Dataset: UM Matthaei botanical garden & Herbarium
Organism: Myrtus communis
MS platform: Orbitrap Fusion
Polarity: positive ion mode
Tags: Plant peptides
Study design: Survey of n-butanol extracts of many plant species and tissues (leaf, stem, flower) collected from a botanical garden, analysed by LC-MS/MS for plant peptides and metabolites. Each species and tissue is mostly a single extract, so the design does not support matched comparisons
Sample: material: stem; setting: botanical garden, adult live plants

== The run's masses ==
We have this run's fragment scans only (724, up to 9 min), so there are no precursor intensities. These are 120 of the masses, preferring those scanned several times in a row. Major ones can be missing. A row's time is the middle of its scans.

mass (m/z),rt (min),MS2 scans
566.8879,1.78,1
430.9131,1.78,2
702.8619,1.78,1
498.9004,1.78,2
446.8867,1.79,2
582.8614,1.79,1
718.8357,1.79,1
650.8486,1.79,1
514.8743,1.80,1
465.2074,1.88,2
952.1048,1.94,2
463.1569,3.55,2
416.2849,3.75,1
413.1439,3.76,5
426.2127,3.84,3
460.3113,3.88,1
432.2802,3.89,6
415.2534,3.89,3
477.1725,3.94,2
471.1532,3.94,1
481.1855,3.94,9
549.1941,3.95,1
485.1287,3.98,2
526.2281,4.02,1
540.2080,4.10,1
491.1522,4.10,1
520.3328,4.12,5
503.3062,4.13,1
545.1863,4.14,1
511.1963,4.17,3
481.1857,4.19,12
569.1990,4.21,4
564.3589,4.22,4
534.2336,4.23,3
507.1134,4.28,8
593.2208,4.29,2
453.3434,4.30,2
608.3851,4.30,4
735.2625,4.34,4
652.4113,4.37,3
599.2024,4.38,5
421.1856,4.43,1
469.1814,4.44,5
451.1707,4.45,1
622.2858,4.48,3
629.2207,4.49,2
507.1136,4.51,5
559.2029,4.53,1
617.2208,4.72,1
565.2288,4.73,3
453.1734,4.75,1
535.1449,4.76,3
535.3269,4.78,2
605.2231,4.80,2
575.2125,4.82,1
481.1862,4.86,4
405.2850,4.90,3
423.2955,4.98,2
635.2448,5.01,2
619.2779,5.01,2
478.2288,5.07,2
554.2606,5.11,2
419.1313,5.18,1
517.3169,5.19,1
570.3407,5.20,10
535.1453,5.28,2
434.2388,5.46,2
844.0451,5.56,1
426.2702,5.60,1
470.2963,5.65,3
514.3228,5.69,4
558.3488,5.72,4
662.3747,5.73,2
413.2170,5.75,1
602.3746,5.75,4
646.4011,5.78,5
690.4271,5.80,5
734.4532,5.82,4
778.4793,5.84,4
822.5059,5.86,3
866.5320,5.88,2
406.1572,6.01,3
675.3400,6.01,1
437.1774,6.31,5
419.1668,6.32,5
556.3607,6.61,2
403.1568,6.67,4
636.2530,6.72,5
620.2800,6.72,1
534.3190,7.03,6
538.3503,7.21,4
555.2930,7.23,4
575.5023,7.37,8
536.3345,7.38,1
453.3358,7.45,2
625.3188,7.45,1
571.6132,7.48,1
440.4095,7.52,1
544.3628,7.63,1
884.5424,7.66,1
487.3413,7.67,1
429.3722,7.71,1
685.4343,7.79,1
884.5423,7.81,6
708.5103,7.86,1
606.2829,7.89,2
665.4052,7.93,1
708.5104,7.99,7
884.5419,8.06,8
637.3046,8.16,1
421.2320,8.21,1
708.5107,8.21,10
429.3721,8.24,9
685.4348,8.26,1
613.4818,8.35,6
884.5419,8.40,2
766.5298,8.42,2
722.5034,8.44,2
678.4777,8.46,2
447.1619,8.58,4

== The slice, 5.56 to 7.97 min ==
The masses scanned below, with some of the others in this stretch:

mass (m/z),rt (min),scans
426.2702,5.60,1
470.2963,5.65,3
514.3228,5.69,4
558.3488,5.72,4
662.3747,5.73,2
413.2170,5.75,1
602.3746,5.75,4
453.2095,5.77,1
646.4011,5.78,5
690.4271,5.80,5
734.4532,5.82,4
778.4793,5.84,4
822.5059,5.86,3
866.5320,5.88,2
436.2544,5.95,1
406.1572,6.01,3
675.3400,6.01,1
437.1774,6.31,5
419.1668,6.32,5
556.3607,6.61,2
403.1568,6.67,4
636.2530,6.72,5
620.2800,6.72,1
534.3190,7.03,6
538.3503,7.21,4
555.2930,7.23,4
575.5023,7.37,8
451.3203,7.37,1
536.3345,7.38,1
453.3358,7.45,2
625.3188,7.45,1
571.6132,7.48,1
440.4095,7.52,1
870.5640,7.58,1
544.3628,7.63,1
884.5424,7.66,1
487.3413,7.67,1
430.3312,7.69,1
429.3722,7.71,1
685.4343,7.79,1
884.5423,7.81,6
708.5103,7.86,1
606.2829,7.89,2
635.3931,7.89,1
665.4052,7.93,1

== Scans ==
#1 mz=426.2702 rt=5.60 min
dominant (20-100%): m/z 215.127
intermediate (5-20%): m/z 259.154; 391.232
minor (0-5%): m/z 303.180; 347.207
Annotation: C19H40NO9+; most likely C19H36O9 as [M+NH4]+. No structure assigned. (p = 0.89).
Candidates for C19H36O9 [M+NH4]+, with the chance of each:
  O=C(O)CCCCCCCC(=O)OCCOCCOCCOCCOCCO (in silico) (16%)
  none of these (84%)
Fragment ions:
  215.127 C11H19O4+
  391.232 C19H35O8+ (H2O + NH3 lost)

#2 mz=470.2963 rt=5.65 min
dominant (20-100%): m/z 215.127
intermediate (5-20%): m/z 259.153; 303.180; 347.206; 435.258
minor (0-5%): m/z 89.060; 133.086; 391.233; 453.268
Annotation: C21H44NO10+; most likely C21H40O10 as [M+NH4]+. No structure assigned. (p = 0.98).
Candidates for C21H40O10 [M+NH4]+, with the chance of each:
  O=C(O)CCCCCCCC(=O)OCCOCCOCCOCCOCCOCCO (in silico) (21%)
  none of these (79%)
Fragment ions:
  89.060 C4H9O2+
  215.127 C11H19O4+
  435.258 C21H39O9+ (H2O + NH3 lost)

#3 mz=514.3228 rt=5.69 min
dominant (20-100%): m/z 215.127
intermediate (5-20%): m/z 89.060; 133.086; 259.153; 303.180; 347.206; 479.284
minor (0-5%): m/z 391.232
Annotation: C23H48NO11+; most likely C23H44O11 as [M+NH4]+. No structure assigned. (p = 0.88).
Candidates for C23H44O11 [M+NH4]+, with the chance of each:
  O=C(O)CCCCCCCC(=O)OCCOCCOCCOCCOCCOCCOCCO (in silico) (15%)
  O=C(CCCCCCCC(=O)OCCOCCOCCOCCO)OCCOCCOCCO (in silico) (7%)
  none of these (78%)
Fragment ions:
  89.060 C4H9O2+
  133.086 C6H13O3+
  215.127 C11H19O4+
  259.153 C13H23O5+
  479.284 C23H43O10+ (H2O + NH3 lost)

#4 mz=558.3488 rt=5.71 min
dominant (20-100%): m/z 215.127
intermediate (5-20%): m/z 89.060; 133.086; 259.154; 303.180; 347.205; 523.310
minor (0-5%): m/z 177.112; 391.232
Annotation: C25H52NO12+; most likely C25H48O12 as [M+NH4]+. No structure assigned. (p = 1.00).
Candidates for C25H48O12 [M+NH4]+, with the chance of each:
  O=C(O)CCCCCCCC(=O)OCCOCCOCCOCCOCCOCCOCCOCCO (in silico) (13%)
  O=C(CCCCCCCC(=O)OCCOCCOCCOCCO)OCCOCCOCCOCCO (in silico) (9%)
  none of these (78%)
Fragment ions:
  89.060 C4H9O2+
  133.086 C6H13O3+
  215.127 C11H19O4+
  259.154 C13H23O5+
  303.180 C15H27O6+
  523.310 C25H47O11+ (H2O + NH3 lost)

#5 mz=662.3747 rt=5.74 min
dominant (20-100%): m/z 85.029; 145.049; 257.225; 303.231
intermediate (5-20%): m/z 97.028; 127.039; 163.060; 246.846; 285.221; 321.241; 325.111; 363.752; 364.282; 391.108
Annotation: C32H56NO13+; most likely C32H52O13 as [M+NH4]+. No structure assigned. (p = 0.98). Class: Prenol lipids.
Fragment ions:
  85.029 C4H5O2+
  97.028 C5H5O2+
  127.039 C6H7O3+
  145.049 C6H9O4+
  163.060 C6H11O5+
  257.225 C19H29+
  285.221 C20H29O+
  303.231 C20H31O2+
  321.241 C20H33O3+

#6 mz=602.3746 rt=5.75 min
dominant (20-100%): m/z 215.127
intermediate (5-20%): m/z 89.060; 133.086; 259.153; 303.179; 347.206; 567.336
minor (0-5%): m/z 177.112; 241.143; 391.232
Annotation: C27H56NO13+; most likely C27H52O13 as [M+NH4]+. No structure assigned. (p = 0.98).
Candidates for C27H52O13 [M+NH4]+, with the chance of each:
  O=C(O)CCCCCCCC(=O)OCCOCCOCCOCCOCCOCCOCCOCCOCCO (in silico) (15%)
  O=C(CCCCCCCC(=O)OCCOCCOCCOCCOCCO)OCCOCCOCCOCCO (in silico) (7%)
  none of these (78%)
Fragment ions:
  89.060 C4H9O2+
  133.086 C6H13O3+
  215.127 C11H19O4+
  259.153 C13H23O5+
  303.179 C15H27O6+
  567.336 C27H51O12+ (H2O + NH3 lost)

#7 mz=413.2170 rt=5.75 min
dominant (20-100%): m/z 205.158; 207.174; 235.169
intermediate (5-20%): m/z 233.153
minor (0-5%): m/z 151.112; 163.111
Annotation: C21H33O8+; most likely C21H32O8 as [M+H]+. No structure assigned. Another ion of the same compound would help confirm this. (p = 0.71).
Fragment ions:
  205.158 C14H21O+
  207.174 C14H23O+
  233.153 C15H21O2+
  235.169 C15H23O2+

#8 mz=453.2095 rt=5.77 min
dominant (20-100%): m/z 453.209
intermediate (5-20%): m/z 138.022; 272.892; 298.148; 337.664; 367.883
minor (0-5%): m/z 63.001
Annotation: Composition C21H34NaO9+; not identified further. A better scan would help confirm this.

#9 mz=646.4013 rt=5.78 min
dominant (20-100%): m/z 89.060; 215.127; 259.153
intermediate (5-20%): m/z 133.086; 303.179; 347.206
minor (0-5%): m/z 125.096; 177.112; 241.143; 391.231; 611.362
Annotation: C29H60NO14+; most likely C29H56O14 as [M+NH4]+. No structure assigned. (p = 0.99).
Candidates for C29H56O14 [M+NH4]+, with the chance of each:
  O=C(O)CCCCCCCC(=O)OCCOCCOCCOCCOCCOCCOCCOCCOCCOCCO (in silico) (16%)
  none of these (84%)
Fragment ions:
  89.060 C4H9O2+
  133.086 C6H13O3+
  177.112 C8H17O4+
  215.127 C11H19O4+
  259.153 C13H23O5+
  303.179 C15H27O6+
  347.206 C17H31O7+

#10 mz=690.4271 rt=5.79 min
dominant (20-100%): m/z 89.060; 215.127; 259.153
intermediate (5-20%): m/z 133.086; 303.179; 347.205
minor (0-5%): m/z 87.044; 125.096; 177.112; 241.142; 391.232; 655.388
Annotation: C31H64NO15+; most likely C31H60O15 as [M+NH4]+. No structure assigned. (p = 0.99).
Candidates for C31H60O15 [M+NH4]+, with the chance of each:
  O=C(O)CCCCCCCC(=O)OCCOCCOCCOCCOCCOCCOCCOCCOCCOCCOCCO (in silico) (20%)
  none of these (80%)
Fragment ions:
  89.060 C4H9O2+
  133.086 C6H13O3+
  177.112 C8H17O4+
  215.127 C11H19O4+
  259.153 C13H23O5+
  303.179 C15H27O6+
  347.205 C17H31O7+

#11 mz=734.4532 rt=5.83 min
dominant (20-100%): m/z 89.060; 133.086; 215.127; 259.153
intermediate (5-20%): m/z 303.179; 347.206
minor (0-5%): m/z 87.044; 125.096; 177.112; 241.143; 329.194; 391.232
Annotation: C33H68NO16+; most likely C33H64O16 as [M+NH4]+. No structure assigned. (p = 0.87).
Fragment ions:
  89.060 C4H9O2+
  133.086 C6H13O3+
  177.112 C8H17O4+
  215.127 C11H19O4+
  259.153 C13H23O5+
  303.179 C15H27O6+
  347.206 C17H31O7+

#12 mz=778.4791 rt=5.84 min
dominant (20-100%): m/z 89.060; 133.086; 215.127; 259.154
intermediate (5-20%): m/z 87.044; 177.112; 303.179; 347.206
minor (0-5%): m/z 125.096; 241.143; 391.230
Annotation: C35H72NO17+; most likely C35H68O17 as [M+NH4]+. No structure assigned. (p = 0.99).
Candidates for C35H68O17 [M+NH4]+, with the chance of each:
  O=C(O)CCCCCCCC(=O)OCCOCCOCCOCCOCCOCCOCCOCCOCCOCCOCCOCCOCCO (in silico) (22%)
  none of these (78%)
Fragment ions:
  87.044 C4H7O2+
  89.060 C4H9O2+
  133.086 C6H13O3+
  177.112 C8H17O4+
  215.127 C11H19O4+
  241.143 C13H21O4+
  259.154 C13H23O5+
  303.179 C15H27O6+
  347.206 C17H31O7+

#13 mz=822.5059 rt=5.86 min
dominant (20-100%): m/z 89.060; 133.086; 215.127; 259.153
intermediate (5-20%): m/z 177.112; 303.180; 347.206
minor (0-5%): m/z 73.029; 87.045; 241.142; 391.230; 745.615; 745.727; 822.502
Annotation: C37H76NO18+; most likely C37H72O18 as [M+NH4]+. No structure assigned. (p = 0.94).
Candidates for C37H72O18 [M+NH4]+, with the chance of each:
  O=C(O)CCCCCCCC(=O)OCCOCCOCCOCCOCCOCCOCCOCCOCCOCCOCCOCCOCCOCCO (in silico) (17%)
  none of these (83%)
Fragment ions:
  89.060 C4H9O2+
  133.086 C6H13O3+
  177.112 C8H17O4+
  215.127 C11H19O4+
  241.142 C13H21O4+
  259.153 C13H23O5+
  303.180 C15H27O6+
  347.206 C17H31O7+
  822.502 C37H76NO18+ precursor

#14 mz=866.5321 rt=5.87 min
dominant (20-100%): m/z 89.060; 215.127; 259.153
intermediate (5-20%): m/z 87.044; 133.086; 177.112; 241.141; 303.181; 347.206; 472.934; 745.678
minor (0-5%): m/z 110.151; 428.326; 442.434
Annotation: C39H80NO19+; most likely C39H76O19 as [M+NH4]+. No structure assigned. (p = 0.94).
Candidates for C39H76O19 [M+NH4]+, with the chance of each:
  O=C(O)CCCCCCCC(=O)OCCOCCOCCOCCOCCOCCOCCOCCOCCOCCOCCOCCOCCOCCOCCO (in silico) (20%)
  none of these (80%)
Fragment ions:
  87.044 C4H7O2+
  89.060 C4H9O2+
  133.086 C6H13O3+
  177.112 C8H17O4+
  215.127 C11H19O4+
  303.181 C15H27O6+
  347.206 C17H31O7+

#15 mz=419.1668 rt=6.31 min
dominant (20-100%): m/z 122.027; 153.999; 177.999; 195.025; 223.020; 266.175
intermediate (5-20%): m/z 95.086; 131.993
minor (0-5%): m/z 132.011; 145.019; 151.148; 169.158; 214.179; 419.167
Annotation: Tentative composition C18H31N2O5S2+. (p = 0.58).
Candidates for C18H30N2O5S2 [M+H]+, with the chance of each:
  CCCC1CCCCCCC(O)C(=O)NC2CSSCC(NC2=O)C(=O)O1 (32%)
  CCCC1CCCCCC(O)CC(=O)NC2CSSCC(NC2=O)C(=O)O1 (9%)
  none of these (59%)
Fragment ions:
  95.086 C7H11+
  122.027 C3H8NO2S+
  153.999 C3H8NO2S2+
  177.999 C5H8NO2S2+
  195.025 C5H11N2O2S2+
  223.020 C6H11N2O3S2+
  266.175 C15H24NO3+
  419.167 C18H31N2O5S2+ precursor

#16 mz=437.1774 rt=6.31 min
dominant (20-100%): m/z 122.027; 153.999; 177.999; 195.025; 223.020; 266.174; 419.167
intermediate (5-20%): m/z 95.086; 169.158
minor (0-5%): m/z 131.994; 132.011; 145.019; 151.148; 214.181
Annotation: C18H33N2O6S2+; most likely C18H32N2O6S2 as [M+H]+. No structure assigned. (p = 0.94). Class: Carboxylic acids and derivatives.
Fragment ions:
  95.086 C7H11+
  122.027 C3H8NO2S+
  153.999 C3H8NO2S2+
  169.158 C11H21O+
  177.999 C5H8NO2S2+
  195.025 C5H11N2O2S2+
  223.020 C6H11N2O3S2+
  266.174 C15H24NO3+
  419.167 C18H31N2O5S2+ (H2O lost)

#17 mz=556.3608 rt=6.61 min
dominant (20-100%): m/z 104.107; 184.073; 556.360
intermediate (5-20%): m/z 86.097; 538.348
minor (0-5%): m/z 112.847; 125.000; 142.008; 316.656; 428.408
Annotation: A weak lead: LPC 18:0;O2, C26H54NO9P, [M+H]+. (p = 0.79).
Fragment ions:
  86.097 C5H12N+
  104.107 C5H14NO+
  184.073 C5H15NO4P+
  556.360 C26H55NO9P+ precursor

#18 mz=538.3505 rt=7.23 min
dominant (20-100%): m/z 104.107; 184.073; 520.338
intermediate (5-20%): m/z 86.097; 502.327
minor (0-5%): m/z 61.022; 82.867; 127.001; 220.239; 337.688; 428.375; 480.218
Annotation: Probably LPC 18:1;O, C26H52NO8P, as [M+H]+. (p = 0.89).
Fragment ions:
  86.097 C5H12N+
  104.107 C5H14NO+
  184.073 C5H15NO4P+
  428.375 C25H50NO4+
  502.327 C26H49NO6P+ (2 H2O lost)
  520.338 C26H51NO7P+ (H2O lost)

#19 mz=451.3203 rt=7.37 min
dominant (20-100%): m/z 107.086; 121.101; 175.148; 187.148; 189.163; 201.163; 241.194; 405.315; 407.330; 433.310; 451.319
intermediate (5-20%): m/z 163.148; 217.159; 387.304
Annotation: Composition C30H43O3+; not identified further. (p = 1.00). Class: Prenol lipids.
Fragment ions:
  107.086 C8H11+
  121.101 C9H13+
  163.148 C12H19+
  175.148 C13H19+
  187.148 C14H19+
  189.163 C14H21+
  201.163 C15H21+
  217.159 C15H21O+
  241.194 C18H25+
  387.304 C29H39+ (CH2O2 + H2O lost)
  405.315 C29H41O+ (CH2O2 lost)
  407.330 C29H43O+ (CO2 lost)
  433.310 C30H41O2+ (H2O lost)
  451.319 C30H43O3+ precursor

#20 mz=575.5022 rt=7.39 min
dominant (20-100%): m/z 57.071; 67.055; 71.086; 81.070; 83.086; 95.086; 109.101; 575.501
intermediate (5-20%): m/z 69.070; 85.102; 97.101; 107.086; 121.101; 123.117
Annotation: Tentative composition C37H67O4+. (p = 0.83).
Fragment ions:
  57.071 C4H9+
  67.055 C5H7+
  69.070 C5H9+
  71.086 C5H11+
  81.070 C6H9+
  83.086 C6H11+
  85.102 C6H13+
  95.086 C7H11+
  97.101 C7H13+
  107.086 C8H11+
  109.101 C8H13+
  121.101 C9H13+
  123.117 C9H15+
  575.501 C37H67O4+ precursor

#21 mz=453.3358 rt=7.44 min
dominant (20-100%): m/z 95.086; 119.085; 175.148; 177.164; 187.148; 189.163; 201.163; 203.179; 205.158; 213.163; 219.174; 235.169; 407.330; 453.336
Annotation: Composition C30H45O3+; not identified further. (p = 1.00). Class: Prenol lipids.
Fragment ions:
  95.086 C7H11+
  119.085 C9H11+
  175.148 C13H19+
  177.164 C13H21+
  187.148 C14H19+
  189.163 C14H21+
  201.163 C15H21+
  203.179 C15H23+
  205.158 C14H21O+
  213.163 C16H21+
  219.174 C15H23O+
  235.169 C15H23O2+
  407.330 C29H43O+ (CH2O2 lost)
  453.336 C30H45O3+ precursor

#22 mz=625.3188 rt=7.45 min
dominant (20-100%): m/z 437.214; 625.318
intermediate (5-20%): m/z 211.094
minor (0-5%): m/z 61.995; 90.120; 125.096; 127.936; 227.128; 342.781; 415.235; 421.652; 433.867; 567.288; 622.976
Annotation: Tentative composition C30H50NaO12+.
Fragment ions:
  125.096 C8H13O+
  211.094 C9H16NaO4+
  227.128 C12H19O4+
  415.235 C21H35O8+
  437.214 C21H34NaO8+
  625.318 C30H50NaO12+ precursor

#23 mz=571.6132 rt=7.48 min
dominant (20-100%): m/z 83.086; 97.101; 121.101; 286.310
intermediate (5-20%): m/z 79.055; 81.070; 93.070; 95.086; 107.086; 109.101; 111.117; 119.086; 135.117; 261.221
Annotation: The ion at 286.310 would be the monomer if this is a proton-bound dimer. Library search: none. No confident formula. Low-mass fragments fit 135.117 C10H15+, 121.101 C9H13+, 119.086 C9H11+, 111.117 C8H15+, 109.101 C8H13+, 107.086 C8H11+, 97.101 C7H13+, 95.086 C7H11+, 93.070 C7H9+, 83.086 C6H11+, 81.070 C6H9+, 79.055 C6H7+.

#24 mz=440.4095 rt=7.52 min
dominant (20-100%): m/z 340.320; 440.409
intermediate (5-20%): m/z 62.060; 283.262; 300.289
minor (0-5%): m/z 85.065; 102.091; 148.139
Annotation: C27H54NO3+; most likely C27H53NO3 as [M+H]+. No structure assigned. (p = 0.97). Class: Fatty Acyls.
Candidates for C27H53NO3 [M+H]+, with the chance of each:
  CCCCCCCCCCCCCCCC(=O)OCCN1C(C)(C)CC(O)CC1(C)C (in silico) (20%)
  none of these (80%)
Fragment ions:
  62.060 C2H8NO+
  85.065 C5H9O+
  102.091 C5H12NO+
  283.262 C18H35O2+
  300.289 C18H38NO2+
  340.320 C21H42NO2+
  440.409 C27H54NO3+ precursor

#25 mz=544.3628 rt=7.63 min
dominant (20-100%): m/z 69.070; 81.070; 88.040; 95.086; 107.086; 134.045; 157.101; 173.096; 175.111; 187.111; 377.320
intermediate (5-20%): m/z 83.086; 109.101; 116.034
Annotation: C32H50NO6+; most likely C32H49NO6 as [M+H]+. No structure assigned. (p = 0.91).
Fragment ions:
  69.070 C5H9+
  81.070 C6H9+
  83.086 C6H11+
  88.040 C3H6NO2+
  95.086 C7H11+
  107.086 C8H11+
  109.101 C8H13+
  116.034 C4H6NO3+
  134.045 C4H8NO4+
  157.101 C12H13+
  173.096 C12H13O+
  175.111 C12H15O+
  187.111 C13H15O+
  377.320 C28H41+

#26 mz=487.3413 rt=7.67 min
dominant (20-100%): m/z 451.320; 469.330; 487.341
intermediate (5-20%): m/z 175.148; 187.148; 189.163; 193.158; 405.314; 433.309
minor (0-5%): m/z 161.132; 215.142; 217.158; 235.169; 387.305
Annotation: C30H47O5+; most likely C30H46O5 as [M+H]+. No structure assigned. (p = 0.96). Class: Prenol lipids.
Fragment ions:
  161.132 C12H17+
  175.148 C13H19+
  187.148 C14H19+
  189.163 C14H21+
  193.158 C13H21O+
  215.142 C15H19O+
  217.158 C15H21O+
  235.169 C15H23O2+
  387.305 C29H39+
  405.314 C29H41O+
  433.309 C30H41O2+ (3 H2O lost)
  451.320 C30H43O3+ (2 H2O lost)
  469.330 C30H45O4+ (H2O lost)
  487.341 C30H47O5+ precursor

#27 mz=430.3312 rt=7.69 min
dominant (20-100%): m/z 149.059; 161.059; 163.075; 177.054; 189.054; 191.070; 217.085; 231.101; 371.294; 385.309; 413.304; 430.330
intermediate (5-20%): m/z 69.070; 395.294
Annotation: Level 4: C27H44NO3+.
Fragment ions:
  69.070 C5H9+
  149.059 C9H9O2+
  161.059 C10H9O2+
  163.075 C10H11O2+
  177.054 C10H9O3+
  189.054 C11H9O3+
  191.070 C11H11O3+
  217.085 C13H13O3+
  231.101 C14H15O3+
  371.294 C25H39O2+ (C2H5NO lost)
  385.309 C26H41O2+ (CH3NO lost)
  395.294 C27H39O2+ (H2O + NH3 lost)
  413.304 C27H41O3+ (NH3 lost)
  430.330 C27H44NO3+ precursor

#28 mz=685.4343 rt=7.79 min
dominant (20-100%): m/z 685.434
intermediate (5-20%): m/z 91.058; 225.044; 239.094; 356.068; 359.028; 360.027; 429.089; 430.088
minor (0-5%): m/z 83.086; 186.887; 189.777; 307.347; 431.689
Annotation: Composition C42H63NaO4P+; not identified further. Another ion of the same compound would help confirm this.

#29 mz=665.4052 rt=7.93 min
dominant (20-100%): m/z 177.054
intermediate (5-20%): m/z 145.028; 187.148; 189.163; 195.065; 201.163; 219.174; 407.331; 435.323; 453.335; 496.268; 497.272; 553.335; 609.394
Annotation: C40H57O8+; most likely C40H56O8 as [M+H]+. No structure assigned. (p = 0.94). Class: Prenol lipids.
Candidates for C40H56O8 [M+H]+, with the chance of each:
  3-O-trans-Feruloyleuscaphic acid, COc1cc(C=CC(=O)OC2C(O)CC3(C)C(CCC4(C)C3CC=C3C5C(C(=O)O)(CCC(C)C5(C)O)CCC34C)C2(C)C)ccc1O (14%)
  COc1cc(C=CC(=O)OCC2(C)C(O)C(O)CC3(C)C2CCC2(C)C3CC=C3C4CC(C)(C)CCC4(C(=O)O)CCC32C)ccc1O (in silico) (3%)
  none of these (83%)
Fragment ions:
  145.028 C9H5O2+
  177.054 C10H9O3+
  187.148 C14H19+
  189.163 C14H21+
  195.065 C10H11O4+
  201.163 C15H21+
  219.174 C15H23O+
  407.331 C29H43O+
  453.335 C30H45O3+
  553.335 C37H45O4+

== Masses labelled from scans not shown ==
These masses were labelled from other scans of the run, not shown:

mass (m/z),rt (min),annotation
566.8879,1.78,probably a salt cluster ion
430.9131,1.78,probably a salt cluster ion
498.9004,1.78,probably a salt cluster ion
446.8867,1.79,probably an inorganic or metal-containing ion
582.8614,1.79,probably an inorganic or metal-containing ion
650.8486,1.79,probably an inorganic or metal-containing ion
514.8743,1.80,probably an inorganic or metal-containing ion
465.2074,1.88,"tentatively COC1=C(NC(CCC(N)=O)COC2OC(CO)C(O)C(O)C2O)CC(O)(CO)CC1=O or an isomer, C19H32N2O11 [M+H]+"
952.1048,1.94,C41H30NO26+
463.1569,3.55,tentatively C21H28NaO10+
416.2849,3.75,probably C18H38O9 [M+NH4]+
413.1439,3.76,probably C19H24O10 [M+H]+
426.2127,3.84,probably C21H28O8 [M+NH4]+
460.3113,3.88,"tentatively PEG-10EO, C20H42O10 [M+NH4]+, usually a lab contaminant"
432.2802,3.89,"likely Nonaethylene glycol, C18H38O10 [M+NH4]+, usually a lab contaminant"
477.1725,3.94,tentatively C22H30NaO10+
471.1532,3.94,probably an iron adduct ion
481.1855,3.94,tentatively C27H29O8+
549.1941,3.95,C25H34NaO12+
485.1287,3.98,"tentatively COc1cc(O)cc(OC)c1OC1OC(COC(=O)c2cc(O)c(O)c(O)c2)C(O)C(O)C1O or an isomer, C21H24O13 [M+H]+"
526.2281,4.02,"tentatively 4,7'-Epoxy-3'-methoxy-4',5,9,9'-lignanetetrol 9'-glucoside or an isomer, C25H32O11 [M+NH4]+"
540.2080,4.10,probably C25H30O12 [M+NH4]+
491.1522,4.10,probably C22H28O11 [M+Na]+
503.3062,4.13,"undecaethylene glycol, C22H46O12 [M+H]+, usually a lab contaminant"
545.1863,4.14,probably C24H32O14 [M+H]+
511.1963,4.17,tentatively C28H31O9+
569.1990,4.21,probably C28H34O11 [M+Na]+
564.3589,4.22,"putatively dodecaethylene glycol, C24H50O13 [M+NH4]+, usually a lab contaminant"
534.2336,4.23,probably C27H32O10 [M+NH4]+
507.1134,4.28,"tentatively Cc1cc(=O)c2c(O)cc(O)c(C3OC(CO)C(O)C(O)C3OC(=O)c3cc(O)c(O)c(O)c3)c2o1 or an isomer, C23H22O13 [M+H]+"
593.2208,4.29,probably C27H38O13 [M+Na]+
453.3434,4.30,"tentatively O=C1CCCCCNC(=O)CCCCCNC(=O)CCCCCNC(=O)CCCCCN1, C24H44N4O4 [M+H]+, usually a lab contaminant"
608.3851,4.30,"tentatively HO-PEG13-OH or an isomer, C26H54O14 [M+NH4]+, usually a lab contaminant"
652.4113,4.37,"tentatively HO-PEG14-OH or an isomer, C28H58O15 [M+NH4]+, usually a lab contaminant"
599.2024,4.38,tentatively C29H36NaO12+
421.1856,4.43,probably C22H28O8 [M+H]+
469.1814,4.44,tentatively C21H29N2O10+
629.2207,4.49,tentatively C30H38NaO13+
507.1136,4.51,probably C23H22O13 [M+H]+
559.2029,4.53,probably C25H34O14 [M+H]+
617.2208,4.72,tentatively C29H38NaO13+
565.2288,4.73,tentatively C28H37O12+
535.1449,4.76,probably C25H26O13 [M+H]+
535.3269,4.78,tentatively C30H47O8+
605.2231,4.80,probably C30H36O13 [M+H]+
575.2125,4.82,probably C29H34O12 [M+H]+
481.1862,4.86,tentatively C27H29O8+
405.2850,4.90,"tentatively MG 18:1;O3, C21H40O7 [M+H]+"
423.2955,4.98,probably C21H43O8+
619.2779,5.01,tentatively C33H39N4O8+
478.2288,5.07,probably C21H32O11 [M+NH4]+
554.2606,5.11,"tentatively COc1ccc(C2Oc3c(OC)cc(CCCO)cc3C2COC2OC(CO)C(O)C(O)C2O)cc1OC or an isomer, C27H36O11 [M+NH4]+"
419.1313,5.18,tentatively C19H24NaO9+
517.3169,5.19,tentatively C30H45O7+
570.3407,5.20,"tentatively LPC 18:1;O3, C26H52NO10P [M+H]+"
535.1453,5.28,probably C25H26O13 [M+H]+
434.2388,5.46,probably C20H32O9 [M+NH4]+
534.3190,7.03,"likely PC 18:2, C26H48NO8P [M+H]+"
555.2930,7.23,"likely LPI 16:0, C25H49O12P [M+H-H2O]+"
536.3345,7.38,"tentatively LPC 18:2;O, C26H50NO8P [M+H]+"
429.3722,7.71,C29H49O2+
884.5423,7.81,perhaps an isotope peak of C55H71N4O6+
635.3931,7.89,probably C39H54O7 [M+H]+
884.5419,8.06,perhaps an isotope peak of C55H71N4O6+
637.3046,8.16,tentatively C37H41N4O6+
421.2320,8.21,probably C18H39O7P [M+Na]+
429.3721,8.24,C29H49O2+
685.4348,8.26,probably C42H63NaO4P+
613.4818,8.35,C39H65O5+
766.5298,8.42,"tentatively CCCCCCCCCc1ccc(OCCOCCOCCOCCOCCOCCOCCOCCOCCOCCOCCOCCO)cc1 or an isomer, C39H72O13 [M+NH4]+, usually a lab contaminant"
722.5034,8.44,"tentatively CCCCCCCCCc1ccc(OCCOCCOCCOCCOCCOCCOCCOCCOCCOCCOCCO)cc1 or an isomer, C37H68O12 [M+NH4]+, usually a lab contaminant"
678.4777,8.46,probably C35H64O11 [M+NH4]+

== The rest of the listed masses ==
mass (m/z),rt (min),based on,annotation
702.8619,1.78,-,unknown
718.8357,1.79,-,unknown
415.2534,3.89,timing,"probably [M+H]+ of the molecule that gives 432.2802 (likely Nonaethylene glycol), usually a lab contaminant"
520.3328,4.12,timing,"probably [M+NH4]+ of the molecule that gives 503.3062 (undecaethylene glycol), usually a lab contaminant"
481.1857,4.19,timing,probably [M+H-2H2O]+ of the molecule that gives 534.2336 (C27H32O10)
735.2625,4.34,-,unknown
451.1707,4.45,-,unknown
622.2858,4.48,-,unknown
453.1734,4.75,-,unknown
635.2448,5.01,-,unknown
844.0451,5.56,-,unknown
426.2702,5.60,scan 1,"probably C19H36O9 [M+NH4]+, in a PEG-type series, so probably a contaminant"
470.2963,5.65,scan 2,"probably C21H40O10 [M+NH4]+, in a PEG-type series, so probably a contaminant"
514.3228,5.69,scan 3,"probably C23H44O11 [M+NH4]+, in a PEG-type series, so probably a contaminant"
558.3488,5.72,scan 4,"probably C25H48O12 [M+NH4]+, in a PEG-type series, so probably a contaminant"
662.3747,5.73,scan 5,probably C32H52O13 [M+NH4]+
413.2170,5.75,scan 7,probably C21H32O8 [M+H]+
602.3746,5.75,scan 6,"probably C27H52O13 [M+NH4]+, in a PEG-type series, so probably a contaminant"
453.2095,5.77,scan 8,probably C21H34NaO9+
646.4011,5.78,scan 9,"probably C29H56O14 [M+NH4]+, in a PEG-type series, so probably a contaminant"
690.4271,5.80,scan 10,"probably C31H60O15 [M+NH4]+, in a PEG-type series, so probably a contaminant"
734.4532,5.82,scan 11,"probably C33H64O16 [M+NH4]+, in a PEG-type series, so probably a contaminant"
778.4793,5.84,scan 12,"probably C35H68O17 [M+NH4]+, in a PEG-type series, so probably a contaminant"
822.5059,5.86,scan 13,"probably C37H72O18 [M+NH4]+, in a PEG-type series, so probably a contaminant"
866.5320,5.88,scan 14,"probably C39H76O19 [M+NH4]+, in a PEG-type series, so probably a contaminant"
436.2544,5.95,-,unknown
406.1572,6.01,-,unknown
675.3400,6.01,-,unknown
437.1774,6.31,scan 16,probably C18H32N2O6S2 [M+H]+
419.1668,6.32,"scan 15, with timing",probably [M+H-H2O]+ of the molecule that gives 437.1774 (C18H32N2O6S2)
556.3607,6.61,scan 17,"tentatively LPC 18:0;O2, C26H54NO9P [M+H]+"
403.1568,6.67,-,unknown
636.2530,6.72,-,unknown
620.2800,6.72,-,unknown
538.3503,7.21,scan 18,"likely LPC 18:1;O, C26H52NO8P [M+H]+"
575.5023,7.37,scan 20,tentatively C37H67O4+
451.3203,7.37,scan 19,C30H43O3+
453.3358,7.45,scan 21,C30H45O3+
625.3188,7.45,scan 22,tentatively C30H50NaO12+
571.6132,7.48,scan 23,unknown
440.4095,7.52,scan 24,probably C27H53NO3 [M+H]+
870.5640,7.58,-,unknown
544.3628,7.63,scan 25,probably C32H49NO6 [M+H]+
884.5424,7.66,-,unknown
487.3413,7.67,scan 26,probably C30H46O5 [M+H]+
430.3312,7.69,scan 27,C27H44NO3+
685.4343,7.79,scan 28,probably C42H63NaO4P+
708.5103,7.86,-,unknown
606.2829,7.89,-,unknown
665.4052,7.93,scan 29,probably C40H56O8 [M+H]+
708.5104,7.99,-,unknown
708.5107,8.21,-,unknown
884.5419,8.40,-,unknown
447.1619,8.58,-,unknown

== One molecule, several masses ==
- At 3.89 min, 2 masses probably come from one molecule, likely Nonaethylene glycol (C18H38O10), usually a lab contaminant: 432.2802 [M+NH4]+ and 415.2534 [M+H]+.
- At 4.13 min, 2 masses probably come from one molecule, undecaethylene glycol (C22H46O12), usually a lab contaminant: 503.3062 [M+H]+ and 520.3328 [M+NH4]+.
- At 4.23 min, 2 masses probably come from one molecule, C27H32O10: 534.2336 [M+NH4]+ and 481.1857 [M+H-2H2O]+.
- At 6.31 min, 2 masses probably come from one molecule, C18H32N2O6S2: 437.1774 [M+H]+ and 419.1668 [M+H-H2O]+.